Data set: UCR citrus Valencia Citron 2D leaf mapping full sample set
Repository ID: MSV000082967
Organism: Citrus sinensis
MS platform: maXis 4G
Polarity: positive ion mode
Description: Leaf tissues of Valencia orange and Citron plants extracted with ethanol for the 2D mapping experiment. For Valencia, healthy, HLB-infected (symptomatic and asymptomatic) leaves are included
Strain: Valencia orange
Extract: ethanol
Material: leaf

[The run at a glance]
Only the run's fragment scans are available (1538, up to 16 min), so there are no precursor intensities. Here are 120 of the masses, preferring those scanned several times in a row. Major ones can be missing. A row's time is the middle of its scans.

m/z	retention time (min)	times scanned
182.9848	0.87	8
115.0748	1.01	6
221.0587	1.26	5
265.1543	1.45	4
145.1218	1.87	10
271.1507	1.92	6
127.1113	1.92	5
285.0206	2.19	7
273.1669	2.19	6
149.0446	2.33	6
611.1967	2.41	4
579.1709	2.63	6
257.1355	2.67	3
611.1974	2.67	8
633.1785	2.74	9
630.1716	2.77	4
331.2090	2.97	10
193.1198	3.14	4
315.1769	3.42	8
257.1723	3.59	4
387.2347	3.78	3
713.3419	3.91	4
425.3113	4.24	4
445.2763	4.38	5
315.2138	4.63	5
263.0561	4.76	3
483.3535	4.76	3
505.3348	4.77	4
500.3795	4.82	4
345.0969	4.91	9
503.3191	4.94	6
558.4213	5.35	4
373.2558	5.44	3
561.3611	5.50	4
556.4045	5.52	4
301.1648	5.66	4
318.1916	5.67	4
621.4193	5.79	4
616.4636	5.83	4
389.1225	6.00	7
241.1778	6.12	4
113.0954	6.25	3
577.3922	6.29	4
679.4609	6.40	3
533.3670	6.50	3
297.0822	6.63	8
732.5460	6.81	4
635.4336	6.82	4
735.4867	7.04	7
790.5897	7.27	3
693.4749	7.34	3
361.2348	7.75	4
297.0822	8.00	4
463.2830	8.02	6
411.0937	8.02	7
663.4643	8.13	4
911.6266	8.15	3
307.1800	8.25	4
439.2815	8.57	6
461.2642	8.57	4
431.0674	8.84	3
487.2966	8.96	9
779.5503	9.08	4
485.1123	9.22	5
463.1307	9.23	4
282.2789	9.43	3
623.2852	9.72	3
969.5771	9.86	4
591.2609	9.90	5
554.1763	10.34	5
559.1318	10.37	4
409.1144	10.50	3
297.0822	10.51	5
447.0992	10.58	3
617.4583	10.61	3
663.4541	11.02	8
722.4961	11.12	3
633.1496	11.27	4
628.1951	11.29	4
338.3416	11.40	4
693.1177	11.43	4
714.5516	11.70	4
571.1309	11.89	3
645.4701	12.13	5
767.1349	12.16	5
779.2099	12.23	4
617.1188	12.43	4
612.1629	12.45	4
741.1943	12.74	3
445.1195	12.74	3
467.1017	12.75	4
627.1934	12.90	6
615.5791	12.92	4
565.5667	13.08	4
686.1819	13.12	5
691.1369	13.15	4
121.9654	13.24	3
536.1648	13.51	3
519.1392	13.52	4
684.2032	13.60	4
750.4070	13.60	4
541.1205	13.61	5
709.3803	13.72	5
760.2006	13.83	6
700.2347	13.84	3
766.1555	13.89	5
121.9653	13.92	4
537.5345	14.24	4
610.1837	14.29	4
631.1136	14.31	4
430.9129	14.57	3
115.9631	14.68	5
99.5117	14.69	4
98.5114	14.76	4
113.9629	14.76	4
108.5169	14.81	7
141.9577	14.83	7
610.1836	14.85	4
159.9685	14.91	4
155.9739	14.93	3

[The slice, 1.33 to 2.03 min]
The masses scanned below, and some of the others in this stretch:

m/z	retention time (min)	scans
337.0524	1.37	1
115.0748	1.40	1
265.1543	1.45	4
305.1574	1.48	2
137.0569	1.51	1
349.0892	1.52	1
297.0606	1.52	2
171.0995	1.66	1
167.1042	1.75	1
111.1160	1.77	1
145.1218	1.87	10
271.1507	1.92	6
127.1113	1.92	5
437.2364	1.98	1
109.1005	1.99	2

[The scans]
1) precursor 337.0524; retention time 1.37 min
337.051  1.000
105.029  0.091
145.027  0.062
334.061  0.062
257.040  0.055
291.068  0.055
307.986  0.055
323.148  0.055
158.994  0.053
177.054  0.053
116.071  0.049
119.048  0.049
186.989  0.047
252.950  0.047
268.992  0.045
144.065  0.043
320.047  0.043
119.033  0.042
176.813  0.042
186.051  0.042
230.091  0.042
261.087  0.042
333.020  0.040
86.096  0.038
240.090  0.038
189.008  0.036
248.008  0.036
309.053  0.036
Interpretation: Tentative composition C16H15Cl2N2O2+. This scan alone may not settle the call.

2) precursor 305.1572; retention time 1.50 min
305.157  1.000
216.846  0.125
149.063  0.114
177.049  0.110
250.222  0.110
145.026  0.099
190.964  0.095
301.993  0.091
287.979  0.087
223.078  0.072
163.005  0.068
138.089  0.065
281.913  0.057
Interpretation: Tentative composition C12H26NaO7+. This ion alone may not settle the call.

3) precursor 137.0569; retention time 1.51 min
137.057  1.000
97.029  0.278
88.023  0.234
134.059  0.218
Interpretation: Tentative composition C6H10NaO2+.

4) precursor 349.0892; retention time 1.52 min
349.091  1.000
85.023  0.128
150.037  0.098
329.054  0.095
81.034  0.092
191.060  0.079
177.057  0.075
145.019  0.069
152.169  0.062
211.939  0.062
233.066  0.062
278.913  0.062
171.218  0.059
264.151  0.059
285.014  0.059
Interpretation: Tentative composition C15H18NaO8+. This scan alone may not settle the call.

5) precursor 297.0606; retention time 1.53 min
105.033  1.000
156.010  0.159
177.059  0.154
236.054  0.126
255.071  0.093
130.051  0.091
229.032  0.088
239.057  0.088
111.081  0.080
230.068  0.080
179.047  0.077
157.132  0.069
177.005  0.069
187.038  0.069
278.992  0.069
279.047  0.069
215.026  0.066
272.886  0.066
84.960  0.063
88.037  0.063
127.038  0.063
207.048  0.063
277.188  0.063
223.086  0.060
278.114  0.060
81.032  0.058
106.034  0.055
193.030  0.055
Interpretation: Likely formula C13H12O8 ([M+H]+, ion C13H13O8+). This scan alone may not settle the call. Estimated probability 0.72.
Structure candidates for C13H12O8 [M+H]+, most likely first: 2-(2-benzoyloxy-2-oxoethyl)-2-hydroxybutanedioic acid, O=C(O)CC(O)(CC(=O)OC(=O)c1ccccc1)C(=O)O (8%) | 2-benzoyloxypropane-1,2,3-tricarboxylic acid, O=C(O)CC(CC(=O)O)(OC(=O)c1ccccc1)C(=O)O (5%) | other (87%)
Annotated peaks: m/z 229.032 C9H9O7+ loss of C4H4O | m/z 187.038 C11H7O3+ | m/z 127.038 C6H7O3+ | m/z 105.033 C7H5O+ | m/z 81.032 C5H5O+

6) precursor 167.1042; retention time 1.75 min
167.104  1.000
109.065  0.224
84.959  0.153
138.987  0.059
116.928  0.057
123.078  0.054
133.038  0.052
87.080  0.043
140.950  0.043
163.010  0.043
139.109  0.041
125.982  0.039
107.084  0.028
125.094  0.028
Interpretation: Tentative composition C8H16NaO2+.

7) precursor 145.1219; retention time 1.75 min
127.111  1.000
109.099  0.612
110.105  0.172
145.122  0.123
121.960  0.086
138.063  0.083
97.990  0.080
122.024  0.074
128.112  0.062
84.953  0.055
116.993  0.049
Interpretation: Likely formula C8H16O2 ([M+H]+, ion C8H17O2+). This scan alone may not settle the call. Estimated probability 0.91.
Annotated peaks: m/z 145.122 C8H17O2+ (precursor) | m/z 127.111 C8H15O+ loss of H2O

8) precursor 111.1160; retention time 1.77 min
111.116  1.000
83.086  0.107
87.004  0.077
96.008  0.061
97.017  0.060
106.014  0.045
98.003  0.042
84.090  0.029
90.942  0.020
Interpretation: Tentative composition C8H15+. This scan alone may not settle the call.

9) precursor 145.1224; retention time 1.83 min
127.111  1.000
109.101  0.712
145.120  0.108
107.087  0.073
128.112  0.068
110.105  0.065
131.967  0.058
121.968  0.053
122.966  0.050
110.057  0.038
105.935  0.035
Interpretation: Likely formula C8H16O2 ([M+H]+, ion C8H17O2+). This scan alone may not settle the call. Estimated probability 0.91.
Annotated peaks: m/z 127.111 C8H15O+ loss of H2O | m/z 109.101 C8H13+ loss of 2 H2O

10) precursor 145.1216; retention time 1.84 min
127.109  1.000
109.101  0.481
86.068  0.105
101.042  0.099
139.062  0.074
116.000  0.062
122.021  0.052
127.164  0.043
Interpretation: The ion is C8H17O2+. This scan alone may not settle the call.

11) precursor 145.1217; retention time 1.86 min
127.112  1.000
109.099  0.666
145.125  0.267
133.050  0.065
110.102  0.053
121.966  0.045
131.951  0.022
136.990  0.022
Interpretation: Likely formula C8H16O2 ([M+H]+, ion C8H17O2+). This scan alone may not settle the call. Estimated probability 0.90.
Annotated peaks: m/z 127.112 C8H15O+ loss of H2O

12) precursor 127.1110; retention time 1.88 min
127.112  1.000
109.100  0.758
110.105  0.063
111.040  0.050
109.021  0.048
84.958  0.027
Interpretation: Appears at about the same time as scan 7, and together they fit one molecule, C8H16O2, as [M+H]+ there and [M+H-H2O]+ here. That would make the ion C8H15O+.
Annotated peaks: m/z 127.112 C8H15O+ (precursor) | m/z 109.100 C8H13+ loss of H2O

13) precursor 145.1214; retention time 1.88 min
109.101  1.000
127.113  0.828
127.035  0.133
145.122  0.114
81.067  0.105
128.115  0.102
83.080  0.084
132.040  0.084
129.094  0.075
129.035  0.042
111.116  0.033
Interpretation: The ion is C8H17O2+. This scan alone may not settle the call.

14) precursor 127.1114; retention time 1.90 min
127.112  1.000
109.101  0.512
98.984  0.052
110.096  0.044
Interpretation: Appears at about the same time as scan 7, and the two masses fit one molecule, C8H16O2, as [M+H]+ there and [M+H-H2O]+ here. That would make the ion C8H15O+.
Annotated peaks: m/z 127.112 C8H15O+ (precursor) | m/z 109.101 C8H13+ loss of H2O

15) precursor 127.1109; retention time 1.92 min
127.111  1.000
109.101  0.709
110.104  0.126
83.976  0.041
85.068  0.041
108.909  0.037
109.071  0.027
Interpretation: Appears at about the same time as scan 7, and the two masses fit one molecule, C8H16O2, as [M+H]+ there and [M+H-H2O]+ here. That would make the ion C8H15O+.
Annotated peaks: m/z 127.111 C8H15O+ (precursor) | m/z 109.101 C8H13+ loss of H2O

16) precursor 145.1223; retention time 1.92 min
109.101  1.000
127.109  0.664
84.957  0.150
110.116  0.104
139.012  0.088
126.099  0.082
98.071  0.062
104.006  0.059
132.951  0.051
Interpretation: Likely formula C8H16O2 ([M+H]+, ion C8H17O2+). This scan alone may not settle the call. Estimated probability 0.91.
Annotated peaks: m/z 109.101 C8H13+ loss of 2 H2O

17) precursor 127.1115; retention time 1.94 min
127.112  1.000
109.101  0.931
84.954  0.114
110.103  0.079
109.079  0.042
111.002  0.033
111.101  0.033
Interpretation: Comes out with scan 7, and together they fit one molecule, C8H16O2, as [M+H]+ there and [M+H-H2O]+ here. The ion is then C8H15O+.
Annotated peaks: m/z 127.112 C8H15O+ (precursor) | m/z 109.101 C8H13+ loss of H2O

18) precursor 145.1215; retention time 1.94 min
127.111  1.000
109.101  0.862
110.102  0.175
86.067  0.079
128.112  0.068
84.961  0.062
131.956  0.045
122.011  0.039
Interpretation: Likely formula C8H16O2 ([M+H]+, ion C8H17O2+). Estimated probability 0.85.
Structure candidates for C8H16O2 [M+H]+, most likely first: Tetrahydro-2,5-dimethyl-2H-pyranmethanol, CC1CCC(C)(CO)OC1 (13%) | other (87%)
Annotated peaks: m/z 127.111 C8H15O+ loss of H2O | m/z 109.101 C8H13+ loss of 2 H2O

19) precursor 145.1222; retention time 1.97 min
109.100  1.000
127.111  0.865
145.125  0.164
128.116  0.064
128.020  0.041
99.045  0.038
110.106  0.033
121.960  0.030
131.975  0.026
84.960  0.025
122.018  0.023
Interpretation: Likely formula C8H16O2 ([M+H]+, ion C8H17O2+). Estimated probability 0.86.
Structure candidates for C8H16O2 [M+H]+, most likely first: Tetrahydro-2,5-dimethyl-2H-pyranmethanol, CC1CCC(C)(CO)OC1 (13%) | other (87%)
Annotated peaks: m/z 127.111 C8H15O+ loss of H2O | m/z 109.100 C8H13+ loss of 2 H2O

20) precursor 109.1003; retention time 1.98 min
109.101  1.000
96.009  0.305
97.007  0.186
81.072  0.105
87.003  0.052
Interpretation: Tentative composition C8H13+. This scan alone may not settle the call.

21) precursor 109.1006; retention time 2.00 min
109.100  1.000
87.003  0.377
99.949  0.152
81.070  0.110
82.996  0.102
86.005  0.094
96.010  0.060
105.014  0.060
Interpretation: The ion is C8H13+. This scan alone may not settle the call.

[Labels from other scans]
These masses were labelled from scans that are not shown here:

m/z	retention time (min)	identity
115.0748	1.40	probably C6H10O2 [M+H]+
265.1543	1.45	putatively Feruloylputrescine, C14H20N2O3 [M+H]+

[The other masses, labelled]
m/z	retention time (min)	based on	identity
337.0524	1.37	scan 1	tentatively C16H15Cl2N2O2+
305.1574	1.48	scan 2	tentatively C12H26NaO7+
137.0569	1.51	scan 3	tentatively C6H10NaO2+
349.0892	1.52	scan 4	tentatively C15H18NaO8+
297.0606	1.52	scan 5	probably C13H12O8 [M+H]+
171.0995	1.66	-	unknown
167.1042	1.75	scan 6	tentatively C8H16NaO2+
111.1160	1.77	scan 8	tentatively C8H15+
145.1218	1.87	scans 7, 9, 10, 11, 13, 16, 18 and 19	probably C8H16O2 [M+H]+
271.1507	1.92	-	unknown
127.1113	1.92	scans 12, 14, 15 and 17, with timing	probably [M+H-H2O]+ of the molecule that gives 145.1218 (C8H16O2)
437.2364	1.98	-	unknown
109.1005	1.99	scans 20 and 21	tentatively C8H13+

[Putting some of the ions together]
- At 1.87 min, 2 masses probably come from one molecule, C8H16O2: 145.1218 [M+H]+ and 127.1113 [M+H-H2O]+.